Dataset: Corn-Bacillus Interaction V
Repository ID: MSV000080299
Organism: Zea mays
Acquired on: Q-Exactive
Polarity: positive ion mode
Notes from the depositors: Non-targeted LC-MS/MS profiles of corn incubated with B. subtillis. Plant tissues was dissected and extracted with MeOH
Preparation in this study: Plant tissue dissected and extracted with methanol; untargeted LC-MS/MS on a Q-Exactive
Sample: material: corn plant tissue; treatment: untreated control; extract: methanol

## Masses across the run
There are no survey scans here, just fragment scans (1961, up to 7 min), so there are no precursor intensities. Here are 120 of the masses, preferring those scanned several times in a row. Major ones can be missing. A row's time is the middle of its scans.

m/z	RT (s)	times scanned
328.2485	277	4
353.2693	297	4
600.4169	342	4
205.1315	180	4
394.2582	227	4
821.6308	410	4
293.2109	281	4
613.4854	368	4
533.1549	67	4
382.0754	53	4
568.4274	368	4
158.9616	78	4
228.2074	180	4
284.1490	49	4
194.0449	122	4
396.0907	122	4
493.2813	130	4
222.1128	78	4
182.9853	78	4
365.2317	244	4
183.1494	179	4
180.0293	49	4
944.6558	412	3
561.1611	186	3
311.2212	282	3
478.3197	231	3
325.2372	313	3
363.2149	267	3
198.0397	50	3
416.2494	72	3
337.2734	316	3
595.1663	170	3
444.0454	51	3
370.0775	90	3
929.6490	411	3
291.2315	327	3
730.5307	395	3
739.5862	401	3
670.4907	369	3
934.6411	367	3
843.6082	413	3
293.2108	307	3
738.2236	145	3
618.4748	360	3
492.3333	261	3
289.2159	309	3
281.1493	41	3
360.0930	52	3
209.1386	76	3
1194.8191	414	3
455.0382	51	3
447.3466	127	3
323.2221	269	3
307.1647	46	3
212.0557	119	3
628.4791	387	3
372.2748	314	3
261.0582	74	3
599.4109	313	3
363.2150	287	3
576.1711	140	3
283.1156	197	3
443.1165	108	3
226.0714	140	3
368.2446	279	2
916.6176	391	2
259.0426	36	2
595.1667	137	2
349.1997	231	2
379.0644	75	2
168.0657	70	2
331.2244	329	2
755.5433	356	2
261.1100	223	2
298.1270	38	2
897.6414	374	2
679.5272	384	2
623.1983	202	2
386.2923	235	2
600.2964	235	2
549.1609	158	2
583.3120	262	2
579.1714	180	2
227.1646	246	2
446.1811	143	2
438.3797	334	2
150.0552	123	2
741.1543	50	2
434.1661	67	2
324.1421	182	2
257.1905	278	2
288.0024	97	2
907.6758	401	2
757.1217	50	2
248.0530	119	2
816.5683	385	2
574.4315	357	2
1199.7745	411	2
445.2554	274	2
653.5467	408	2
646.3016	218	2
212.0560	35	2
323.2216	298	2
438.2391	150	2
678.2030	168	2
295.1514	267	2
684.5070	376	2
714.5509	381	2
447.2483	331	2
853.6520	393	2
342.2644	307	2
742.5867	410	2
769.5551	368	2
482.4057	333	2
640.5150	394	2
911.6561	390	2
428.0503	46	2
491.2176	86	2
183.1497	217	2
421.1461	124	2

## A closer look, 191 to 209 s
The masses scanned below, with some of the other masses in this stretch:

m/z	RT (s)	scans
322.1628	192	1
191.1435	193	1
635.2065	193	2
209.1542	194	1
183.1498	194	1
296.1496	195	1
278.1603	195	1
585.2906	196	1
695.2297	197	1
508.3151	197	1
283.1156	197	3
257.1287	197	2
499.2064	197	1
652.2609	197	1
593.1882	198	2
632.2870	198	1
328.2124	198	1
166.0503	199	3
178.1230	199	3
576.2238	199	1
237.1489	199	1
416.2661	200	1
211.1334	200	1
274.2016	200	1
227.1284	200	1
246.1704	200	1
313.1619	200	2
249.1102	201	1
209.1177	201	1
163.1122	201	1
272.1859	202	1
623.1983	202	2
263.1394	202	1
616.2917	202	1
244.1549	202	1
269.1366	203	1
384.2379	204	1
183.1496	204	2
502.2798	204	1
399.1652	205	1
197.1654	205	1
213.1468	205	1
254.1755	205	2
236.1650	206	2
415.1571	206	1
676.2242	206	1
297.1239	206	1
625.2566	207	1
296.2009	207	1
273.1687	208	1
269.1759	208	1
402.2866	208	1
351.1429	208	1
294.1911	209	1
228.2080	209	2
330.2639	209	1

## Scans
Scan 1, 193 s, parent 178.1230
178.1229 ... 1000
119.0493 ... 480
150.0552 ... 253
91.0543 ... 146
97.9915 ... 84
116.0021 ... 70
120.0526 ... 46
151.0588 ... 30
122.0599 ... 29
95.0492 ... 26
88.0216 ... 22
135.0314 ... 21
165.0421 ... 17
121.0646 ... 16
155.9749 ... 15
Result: Ion formula C11H16NO+; adduct and structure open. (p = 0.96).
Fragment ions: 91.0543 = C7H7+ loss of C4H9NO; 95.0492 = C6H7O+ loss of C5H9N; 119.0493 = C8H7O+ loss of C3H9N; 122.0599 = C7H8NO+ loss of C4H8; 178.1229 = C11H16NO+ precursor

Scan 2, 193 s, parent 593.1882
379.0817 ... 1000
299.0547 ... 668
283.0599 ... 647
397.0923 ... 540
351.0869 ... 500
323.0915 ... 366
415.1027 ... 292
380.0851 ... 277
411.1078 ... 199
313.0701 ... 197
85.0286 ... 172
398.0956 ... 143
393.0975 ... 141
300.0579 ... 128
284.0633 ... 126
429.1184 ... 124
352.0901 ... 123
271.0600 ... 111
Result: Likely formula C28H32O14 ([M+H]+, ion C28H33O14+). (p = 0.99).
Fragment ions: 85.0286 = C4H5O2+; 271.0600 = C15H11O5+; 283.0599 = C16H11O5+; 299.0547 = C16H11O6+; 313.0701 = C17H13O6+; 323.0915 = C19H15O5+; 351.0869 = C20H15O6+; 397.0923 = C21H17O8+; 411.1078 = C22H19O8+; 415.1027 = C21H19O9+; 429.1184 = C22H21O9+

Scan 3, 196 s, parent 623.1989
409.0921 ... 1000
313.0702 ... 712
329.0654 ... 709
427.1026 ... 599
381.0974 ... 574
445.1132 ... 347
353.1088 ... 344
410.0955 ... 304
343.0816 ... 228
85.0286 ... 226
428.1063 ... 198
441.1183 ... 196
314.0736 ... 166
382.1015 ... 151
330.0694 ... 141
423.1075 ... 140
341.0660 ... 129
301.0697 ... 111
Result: Likely formula C29H34O15 ([M+H]+, ion C29H35O15+). (p = 0.92). Likely class: Flavonoids.
Fragment ions: 85.0286 = C4H5O2+; 301.0697 = C16H13O6+; 313.0702 = C17H13O6+; 329.0654 = C17H13O7+; 341.0660 = C18H13O7+; 343.0816 = C18H15O7+; 353.1088 = C13H21O11+; 381.0974 = C21H17O7+; 427.1026 = C22H19O9+; 441.1183 = C23H21O9+; 445.1132 = C22H21O10+

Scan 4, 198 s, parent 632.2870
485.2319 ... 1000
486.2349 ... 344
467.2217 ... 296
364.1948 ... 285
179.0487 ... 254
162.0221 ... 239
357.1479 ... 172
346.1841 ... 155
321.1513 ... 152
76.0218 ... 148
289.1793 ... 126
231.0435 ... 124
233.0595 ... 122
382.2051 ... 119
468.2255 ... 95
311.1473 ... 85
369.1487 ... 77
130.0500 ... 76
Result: Likely formula C28H45N3O11S ([M+H]+, ion C28H46N3O11S+). (p = 0.79). Likely class: Carboxylic acids and derivatives. This scan alone may not settle the call.
Fragment ions: 76.0218 = C2H6NS+; 130.0500 = C5H8NO3+; 162.0221 = C5H8NO3S+; 289.1793 = C18H25O3+; 321.1513 = C18H25O3S+; 357.1479 = C16H25N2O5S+; 485.2319 = C23H37N2O7S+

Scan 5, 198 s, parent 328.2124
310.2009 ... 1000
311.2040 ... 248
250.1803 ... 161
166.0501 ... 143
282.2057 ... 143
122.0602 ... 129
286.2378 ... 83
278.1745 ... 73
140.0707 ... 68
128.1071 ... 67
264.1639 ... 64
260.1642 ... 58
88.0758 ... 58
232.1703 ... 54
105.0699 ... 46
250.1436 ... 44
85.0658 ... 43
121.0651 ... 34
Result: Ion formula C17H30NO5+; adduct and structure open. (p = 0.99).
Fragment ions: 85.0658 = C5H9O+; 88.0758 = C4H10NO+; 105.0699 = C8H9+; 122.0602 = C7H8NO+; 128.1071 = C7H14NO+; 140.0707 = C7H10NO2+; 166.0501 = C8H8NO3+; 232.1703 = C15H22NO+; 250.1436 = C14H20NO3+; 250.1803 = C15H24NO2+ loss of C2H6O3; 260.1642 = C16H22NO2+; 278.1745 = C16H24NO3+; 282.2057 = C16H28NO3+ loss of CH2O2; 310.2009 = C17H28NO4+ loss of H2O

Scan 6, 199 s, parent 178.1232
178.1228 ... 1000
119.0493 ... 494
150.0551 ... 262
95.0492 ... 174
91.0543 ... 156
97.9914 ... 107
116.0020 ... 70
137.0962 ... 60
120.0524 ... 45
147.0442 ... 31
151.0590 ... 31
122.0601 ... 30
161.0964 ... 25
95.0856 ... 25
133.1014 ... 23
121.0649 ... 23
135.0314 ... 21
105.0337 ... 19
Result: Ion formula C11H16NO+; adduct and structure open. (p = 0.96).
Fragment ions: 91.0543 = C7H7+ loss of C4H9NO; 95.0492 = C6H7O+ loss of C5H9N; 95.0856 = C7H11+ loss of C4H5NO; 119.0493 = C8H7O+ loss of C3H9N; 121.0649 = C8H9O+ loss of C3H7N; 122.0601 = C7H8NO+ loss of C4H8; 133.1014 = C10H13+ loss of CH3NO; 137.0962 = C9H13O+ loss of C2H3N; 161.0964 = C11H13O+ loss of NH3; 178.1228 = C11H16NO+ precursor

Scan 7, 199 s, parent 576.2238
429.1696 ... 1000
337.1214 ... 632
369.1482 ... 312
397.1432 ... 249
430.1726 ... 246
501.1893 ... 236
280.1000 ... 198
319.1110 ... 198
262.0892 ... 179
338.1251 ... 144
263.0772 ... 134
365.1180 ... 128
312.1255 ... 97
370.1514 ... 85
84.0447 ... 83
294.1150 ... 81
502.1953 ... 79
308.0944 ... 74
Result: Losses from the precursor: C2H5NO2 to 501.1893. Fragments with one fitting formula: 84.0447 C4H6NO+.

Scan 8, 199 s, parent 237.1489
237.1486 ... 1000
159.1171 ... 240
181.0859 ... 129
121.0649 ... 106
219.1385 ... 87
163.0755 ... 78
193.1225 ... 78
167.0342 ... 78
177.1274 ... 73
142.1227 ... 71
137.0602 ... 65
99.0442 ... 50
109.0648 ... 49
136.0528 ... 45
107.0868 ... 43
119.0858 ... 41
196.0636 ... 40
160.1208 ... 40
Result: Likely formula C14H20O3 ([M+H]+, ion C14H21O3+). (p = 0.85).
Fragment ions: 99.0442 = C5H7O2+; 109.0648 = C7H9O+; 119.0858 = C9H11+; 121.0649 = C8H9O+; 136.0528 = C8H8O2+•; 137.0602 = C8H9O2+; 159.1171 = C12H15+ loss of C2H6O3; 163.0755 = C10H11O2+ loss of C4H10O; 177.1274 = C12H17O+ loss of C2H4O2; 181.0859 = C10H13O3+ loss of C4H8; 193.1225 = C12H17O2+ loss of C2H4O; 219.1385 = C14H19O2+ loss of H2O; 237.1486 = C14H21O3+ precursor

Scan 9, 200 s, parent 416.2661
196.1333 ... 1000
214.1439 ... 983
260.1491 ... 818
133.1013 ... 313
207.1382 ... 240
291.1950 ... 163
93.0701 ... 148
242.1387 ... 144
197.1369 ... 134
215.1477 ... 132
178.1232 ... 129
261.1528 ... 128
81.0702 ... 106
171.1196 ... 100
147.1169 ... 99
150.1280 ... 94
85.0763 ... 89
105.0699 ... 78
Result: Fragments with one fitting formula: 150.1280 C10H16N+, 147.1169 C11H15+, 133.1013 C10H13+, 105.0699 C8H9+, 93.0701 C7H9+, 85.0763 C4H9N2+, 81.0702 C6H9+.

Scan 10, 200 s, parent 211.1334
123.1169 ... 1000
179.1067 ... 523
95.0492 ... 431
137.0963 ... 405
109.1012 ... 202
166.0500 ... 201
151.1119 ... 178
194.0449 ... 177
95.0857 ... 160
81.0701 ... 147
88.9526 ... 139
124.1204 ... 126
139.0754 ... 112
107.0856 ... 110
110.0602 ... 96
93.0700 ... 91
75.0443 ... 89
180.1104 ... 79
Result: Likely formula C12H18O3 ([M+H]+, ion C12H19O3+). (p = 0.75).
Fragment ions: 75.0443 = C3H7O2+; 81.0701 = C6H9+; 93.0700 = C7H9+; 95.0492 = C6H7O+; 95.0857 = C7H11+; 107.0856 = C8H11+; 109.1012 = C8H13+; 123.1169 = C9H15+ loss of C3H4O3; 137.0963 = C9H13O+ loss of C3H6O2; 139.0754 = C8H11O2+ loss of C4H8O; 151.1119 = C10H15O+ loss of C2H4O2; 179.1067 = C11H15O2+ loss of CH4O

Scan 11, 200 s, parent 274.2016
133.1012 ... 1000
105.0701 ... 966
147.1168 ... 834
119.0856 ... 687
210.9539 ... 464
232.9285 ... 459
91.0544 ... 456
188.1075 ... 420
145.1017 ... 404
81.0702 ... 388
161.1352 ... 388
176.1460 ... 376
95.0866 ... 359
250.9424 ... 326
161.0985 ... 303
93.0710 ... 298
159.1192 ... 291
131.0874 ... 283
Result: Likely formula C14H24O4 ([M+NH4]+, ion C14H28NO4+). (p = 0.75).
Fragment ions: 81.0702 = C6H9+; 91.0544 = C7H7+; 93.0710 = C7H9+; 95.0866 = C7H11+; 105.0701 = C8H9+; 119.0856 = C9H11+; 133.1012 = C10H13+; 145.1017 = C11H13+; 147.1168 = C11H15+

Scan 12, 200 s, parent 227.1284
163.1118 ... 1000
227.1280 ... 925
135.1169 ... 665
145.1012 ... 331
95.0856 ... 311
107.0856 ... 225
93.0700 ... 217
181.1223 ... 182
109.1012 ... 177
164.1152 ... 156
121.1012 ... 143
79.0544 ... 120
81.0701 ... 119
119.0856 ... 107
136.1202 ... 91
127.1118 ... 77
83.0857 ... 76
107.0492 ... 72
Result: Ion formula C12H19O4+; adduct and structure open. (p = 1.00).
Fragment ions: 79.0544 = C6H7+; 81.0701 = C6H9+; 83.0857 = C6H11+; 93.0700 = C7H9+; 95.0856 = C7H11+; 107.0492 = C7H7O+; 107.0856 = C8H11+; 109.1012 = C8H13+; 119.0856 = C9H11+; 121.1012 = C9H13+; 127.1118 = C8H15O+; 135.1169 = C10H15+ loss of C2H4O4; 145.1012 = C11H13+; 163.1118 = C11H15O+ loss of CH2O2 + H2O; 181.1223 = C11H17O2+ loss of CH2O2; 227.1280 = C12H19O4+ precursor

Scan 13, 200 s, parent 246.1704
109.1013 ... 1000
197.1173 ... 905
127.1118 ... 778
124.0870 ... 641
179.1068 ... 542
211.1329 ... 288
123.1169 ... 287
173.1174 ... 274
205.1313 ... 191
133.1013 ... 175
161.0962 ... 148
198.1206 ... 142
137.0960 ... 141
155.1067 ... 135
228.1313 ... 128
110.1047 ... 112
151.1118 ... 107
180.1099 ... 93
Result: Likely formula C12H20O4 ([M+NH4]+, ion C12H24NO4+). (p = 0.96). Likely class: Keto acids and derivatives.
Fragment ions: 109.1013 = C8H13+; 123.1169 = C9H15+; 127.1118 = C8H15O+; 133.1013 = C10H13+; 137.0960 = C9H13O+; 151.1118 = C10H15O+; 155.1067 = C9H15O2+ loss of C3H9NO2; 161.0962 = C11H13O+; 173.1174 = C9H17O3+ loss of C3H7NO; 179.1068 = C11H15O2+; 197.1173 = C11H17O3+; 211.1329 = C12H19O3+ loss of H2O + NH3

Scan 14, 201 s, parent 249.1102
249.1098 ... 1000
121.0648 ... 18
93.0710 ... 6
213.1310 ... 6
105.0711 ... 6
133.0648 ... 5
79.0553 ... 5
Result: Tentative composition C12H18NaO4+. (p = 0.74).
Possible structures for C12H18O4 [M+Na]+ (probability): ethyl 2-(4-acetyloxycyclohexylidene)acetate, CCOC(=O)C=C1CCC(OC(C)=O)CC1: 20%; dimethyl 5-ethenyl-2,5-dimethylhex-2-enedioate, C=CC(C)(CC=C(C)C(=O)OC)C(=O)OC: 5%; Graphostromol I, CCC(=O)C(C)C(O)C=CC(C)=CC(=O)O: 5%; diethyl 5-ethenylhex-2-enedioate, C=CC(CC=CC(=O)OCC)C(=O)OCC: 3%; other: 67%
Fragment ions: 79.0553 = C6H7+; 93.0710 = C7H9+; 121.0648 = C8H9O+; 133.0648 = C9H9O+; 249.1098 = C12H18NaO4+ precursor

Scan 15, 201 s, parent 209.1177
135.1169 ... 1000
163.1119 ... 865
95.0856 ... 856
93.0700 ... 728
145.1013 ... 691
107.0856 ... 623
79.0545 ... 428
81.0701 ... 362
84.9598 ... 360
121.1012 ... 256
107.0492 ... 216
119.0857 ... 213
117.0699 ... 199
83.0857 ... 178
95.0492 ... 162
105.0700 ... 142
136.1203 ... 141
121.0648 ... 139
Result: Ion formula C12H17O3+; adduct and structure open. (p = 1.00).
Fragment ions: 79.0545 = C6H7+; 81.0701 = C6H9+; 83.0857 = C6H11+; 93.0700 = C7H9+; 95.0492 = C6H7O+; 95.0856 = C7H11+; 105.0700 = C8H9+; 107.0492 = C7H7O+; 107.0856 = C8H11+; 117.0699 = C9H9+ loss of C3H8O3; 119.0857 = C9H11+ loss of C3H6O3; 121.0648 = C8H9O+ loss of C4H8O2; 121.1012 = C9H13+ loss of C3H4O3; 135.1169 = C10H15+ loss of C2H2O3; 145.1013 = C11H13+ loss of CH2O2 + H2O; 163.1119 = C11H15O+ loss of CH2O2

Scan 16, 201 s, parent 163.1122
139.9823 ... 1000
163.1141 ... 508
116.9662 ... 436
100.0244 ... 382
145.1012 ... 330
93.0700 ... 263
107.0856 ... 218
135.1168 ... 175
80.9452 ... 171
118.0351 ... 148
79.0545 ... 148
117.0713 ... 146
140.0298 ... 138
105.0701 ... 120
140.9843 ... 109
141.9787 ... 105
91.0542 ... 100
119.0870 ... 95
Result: Losses from the precursor: H2O to 145.1012, CO to 135.1168, C2H6O to 117.0713. Fragments with one fitting formula: 145.1012 C11H13+, 135.1168 C10H15+, 107.0856 C8H11+, 105.0701 C8H9+, 93.0700 C7H9+, 91.0542 C7H7+, 79.0545 C6H7+.

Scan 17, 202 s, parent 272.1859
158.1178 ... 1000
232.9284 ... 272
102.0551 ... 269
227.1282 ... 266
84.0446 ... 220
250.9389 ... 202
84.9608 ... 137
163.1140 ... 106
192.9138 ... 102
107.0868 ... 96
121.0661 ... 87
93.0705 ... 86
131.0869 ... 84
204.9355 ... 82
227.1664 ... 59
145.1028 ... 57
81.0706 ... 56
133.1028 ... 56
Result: Tentative composition C14H26NO4+. (p = 0.68).
Fragment ions: 81.0706 = C6H9+; 84.0446 = C4H6NO+; 93.0705 = C7H9+; 102.0551 = C4H8NO2+; 158.1178 = C8H16NO2+; 227.1282 = C12H19O4+ loss of C2H7N

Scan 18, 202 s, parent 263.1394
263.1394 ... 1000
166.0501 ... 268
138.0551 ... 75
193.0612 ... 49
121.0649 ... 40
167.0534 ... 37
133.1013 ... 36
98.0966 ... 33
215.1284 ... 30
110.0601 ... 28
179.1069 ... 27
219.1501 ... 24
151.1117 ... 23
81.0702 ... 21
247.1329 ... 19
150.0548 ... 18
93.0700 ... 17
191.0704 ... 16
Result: Tentative composition C14H19N2O3+. This scan alone may not settle the call. (p = 0.76).
Possible structures for C14H18N2O3 [M+H]+ (probability): Methohexital, C=CCC1(C(C)C#CCC)C(=O)NC(=O)N(C)C1=O: 35%; other: 65%
Fragment ions: 81.0702 = C6H9+; 93.0700 = C7H9+; 98.0966 = C6H12N+; 110.0601 = C6H8NO+; 121.0649 = C8H9O+; 133.1013 = C10H13+; 138.0551 = C7H8NO2+; 150.0548 = C8H8NO2+; 151.1117 = C10H15O+; 166.0501 = C8H8NO3+ loss of C6H11N; 179.1069 = C11H15O2+ loss of C3H4N2O; 191.0704 = C11H11O3+ loss of C3H8N2; 193.0612 = C9H9N2O3+ loss of C5H10; 219.1501 = C13H19N2O+ loss of CO2; 263.1394 = C14H19N2O3+ precursor

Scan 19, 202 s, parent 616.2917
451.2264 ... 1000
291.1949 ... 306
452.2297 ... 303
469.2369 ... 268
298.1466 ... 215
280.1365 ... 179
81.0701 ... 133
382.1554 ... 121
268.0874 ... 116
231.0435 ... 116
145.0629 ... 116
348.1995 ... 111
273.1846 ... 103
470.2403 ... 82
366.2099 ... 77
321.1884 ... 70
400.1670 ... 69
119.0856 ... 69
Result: Tentative composition C28H46N3O10S+. This ion alone may not settle the call. (p = 0.55).
Fragment ions: 81.0701 = C6H9+; 119.0856 = C9H11+; 145.0629 = C8H7N3+•; 268.0874 = C18H10N3+; 273.1846 = C18H25O2+; 280.1365 = C15H22NO2S+; 291.1949 = C18H27O3+; 298.1466 = C15H24NO3S+; 321.1884 = C19H29O2S+; 348.1995 = C20H30NO2S+; 366.2099 = C20H32NO3S+; 469.2369 = C23H37N2O6S+

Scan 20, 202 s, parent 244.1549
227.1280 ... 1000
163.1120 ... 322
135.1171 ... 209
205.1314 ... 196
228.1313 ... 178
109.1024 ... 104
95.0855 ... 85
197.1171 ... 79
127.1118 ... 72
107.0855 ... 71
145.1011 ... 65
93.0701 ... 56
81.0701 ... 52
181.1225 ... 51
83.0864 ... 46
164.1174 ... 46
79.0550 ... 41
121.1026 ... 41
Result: Likely formula C12H18O4 ([M+NH4]+, ion C12H22NO4+). (p = 0.96).
Fragment ions: 79.0550 = C6H7+; 81.0701 = C6H9+; 83.0864 = C6H11+; 93.0701 = C7H9+; 95.0855 = C7H11+; 107.0855 = C8H11+; 127.1118 = C8H15O+; 135.1171 = C10H15+; 145.1011 = C11H13+; 163.1120 = C11H15O+; 181.1225 = C11H17O2+ loss of CH5NO2; 197.1171 = C11H17O3+ loss of CH5NO; 227.1280 = C12H19O4+ loss of NH3

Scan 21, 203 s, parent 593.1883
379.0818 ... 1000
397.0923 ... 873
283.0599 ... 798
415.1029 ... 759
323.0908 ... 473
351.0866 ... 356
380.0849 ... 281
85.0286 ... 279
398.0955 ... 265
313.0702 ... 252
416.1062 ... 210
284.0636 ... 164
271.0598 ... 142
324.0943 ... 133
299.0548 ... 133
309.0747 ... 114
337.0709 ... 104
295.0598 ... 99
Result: Likely formula C28H32O14 ([M+H]+, ion C28H33O14+). (p = 0.97).
Fragment ions: 85.0286 = C4H5O2+; 271.0598 = C15H11O5+; 283.0599 = C16H11O5+; 295.0598 = C17H11O5+; 299.0548 = C16H11O6+; 309.0747 = C18H13O5+; 313.0702 = C17H13O6+; 323.0908 = C19H15O5+; 337.0709 = C19H13O6+; 351.0866 = C20H15O6+; 397.0923 = C21H17O8+; 415.1029 = C21H19O9+

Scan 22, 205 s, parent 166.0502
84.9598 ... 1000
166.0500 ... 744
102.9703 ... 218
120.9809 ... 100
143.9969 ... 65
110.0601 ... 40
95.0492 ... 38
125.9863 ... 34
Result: Likely calcium adduct ion: CaC2H12N3O3+. (p = 0.59)

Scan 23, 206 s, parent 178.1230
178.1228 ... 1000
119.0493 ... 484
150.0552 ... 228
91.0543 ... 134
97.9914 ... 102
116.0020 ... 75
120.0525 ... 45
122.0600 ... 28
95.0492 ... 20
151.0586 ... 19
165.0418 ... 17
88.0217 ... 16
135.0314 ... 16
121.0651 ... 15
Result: Ion formula C11H16NO+; adduct and structure open. (p = 0.96).
Fragment ions: 91.0543 = C7H7+ loss of C4H9NO; 95.0492 = C6H7O+ loss of C5H9N; 119.0493 = C8H7O+ loss of C3H9N; 122.0600 = C7H8NO+ loss of C4H8; 178.1228 = C11H16NO+ precursor

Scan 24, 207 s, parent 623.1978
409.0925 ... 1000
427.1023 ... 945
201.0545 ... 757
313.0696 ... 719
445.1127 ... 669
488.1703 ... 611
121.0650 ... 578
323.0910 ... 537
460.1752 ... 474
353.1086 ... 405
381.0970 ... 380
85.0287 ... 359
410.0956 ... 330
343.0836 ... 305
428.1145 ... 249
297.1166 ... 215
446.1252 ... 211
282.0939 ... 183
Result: Tentative composition C29H35O15+. (p = 0.81).
Fragment ions: 85.0287 = C4H5O2+; 121.0650 = C8H9O+; 201.0545 = C12H9O3+; 297.1166 = C11H21O9+; 313.0696 = C17H13O6+; 323.0910 = C19H15O5+; 343.0836 = C18H15O7+; 353.1086 = C13H21O11+; 381.0970 = C21H17O7+; 427.1023 = C22H19O9+; 428.1145 = C15H24O14+•; 445.1127 = C22H21O10+; 460.1752 = C24H28O9+•; 488.1703 = C25H28O10+•

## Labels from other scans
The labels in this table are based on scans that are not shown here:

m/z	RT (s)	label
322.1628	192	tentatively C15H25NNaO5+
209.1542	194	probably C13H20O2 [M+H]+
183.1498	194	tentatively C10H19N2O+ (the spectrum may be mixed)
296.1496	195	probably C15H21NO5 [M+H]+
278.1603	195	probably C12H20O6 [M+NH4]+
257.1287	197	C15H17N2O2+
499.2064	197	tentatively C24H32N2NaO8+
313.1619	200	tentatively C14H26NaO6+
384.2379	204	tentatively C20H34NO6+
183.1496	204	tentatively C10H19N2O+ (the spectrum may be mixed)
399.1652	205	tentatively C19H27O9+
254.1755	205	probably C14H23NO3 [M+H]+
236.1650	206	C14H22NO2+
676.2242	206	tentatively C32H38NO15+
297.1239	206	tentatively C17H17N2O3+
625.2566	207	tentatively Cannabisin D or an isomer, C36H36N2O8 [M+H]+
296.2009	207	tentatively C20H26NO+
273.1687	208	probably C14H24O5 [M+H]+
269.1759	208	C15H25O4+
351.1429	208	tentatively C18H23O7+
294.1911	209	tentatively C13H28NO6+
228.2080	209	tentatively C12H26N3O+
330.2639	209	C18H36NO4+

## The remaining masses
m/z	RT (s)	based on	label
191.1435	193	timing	probably [M+H-H2O]+ of the molecule that gives 209.1542 (C13H20O2)
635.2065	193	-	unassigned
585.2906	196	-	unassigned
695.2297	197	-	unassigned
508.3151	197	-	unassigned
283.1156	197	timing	probably [M+Na]+ of the molecule that gives 278.1603 (C12H20O6)
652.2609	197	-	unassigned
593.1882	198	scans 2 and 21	probably C28H32O14 [M+H]+
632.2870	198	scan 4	probably C28H45N3O11S [M+H]+
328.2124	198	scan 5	C17H30NO5+
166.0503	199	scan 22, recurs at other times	probably a calcium adduct ion (perhaps background, or a peak's tail)
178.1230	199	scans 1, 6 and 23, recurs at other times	C11H16NO+ (perhaps background, or a peak's tail)
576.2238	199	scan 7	unassigned
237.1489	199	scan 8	probably C14H20O3 [M+H]+
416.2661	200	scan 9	unassigned
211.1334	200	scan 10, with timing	probably [M+H-H2O]+ of the molecule that gives 246.1704 (C12H20O4)
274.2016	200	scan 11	probably C14H24O4 [M+NH4]+
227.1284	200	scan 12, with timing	probably [M+H]+ of the molecule that gives 244.1549 (C12H18O4)
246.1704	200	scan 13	probably C12H20O4 [M+NH4]+
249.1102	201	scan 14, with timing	probably [M+Na]+ of the molecule that gives 244.1549 (C12H18O4)
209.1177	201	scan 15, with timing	probably [M+H-H2O]+ of the molecule that gives 244.1549 (C12H18O4)
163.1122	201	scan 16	unassigned
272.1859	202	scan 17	tentatively C14H26NO4+
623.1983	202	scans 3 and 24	probably C29H34O15 [M+H]+
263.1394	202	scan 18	tentatively C14H19N2O3+
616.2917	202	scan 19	tentatively C28H46N3O10S+
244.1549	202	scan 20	probably C12H18O4 [M+NH4]+
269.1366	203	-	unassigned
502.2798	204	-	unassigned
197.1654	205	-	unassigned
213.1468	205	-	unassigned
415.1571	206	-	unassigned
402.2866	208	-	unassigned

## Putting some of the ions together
- At 194 s, 2 masses probably come from one molecule, C13H20O2: 209.1542 [M+H]+ and 191.1435 [M+H-H2O]+.
- At 195 s, 2 masses probably come from one molecule, C12H20O6: 278.1603 [M+NH4]+ and 283.1156 [M+Na]+.
- At 200 s, 2 masses probably come from one molecule, C12H20O4: 246.1704 [M+NH4]+ and 211.1334 [M+H-H2O]+.
- At 202 s, 4 masses probably come from one molecule, C12H18O4: 244.1549 [M+NH4]+, 227.1284 [M+H]+, 249.1102 [M+Na]+ and 209.1177 [M+H-H2O]+.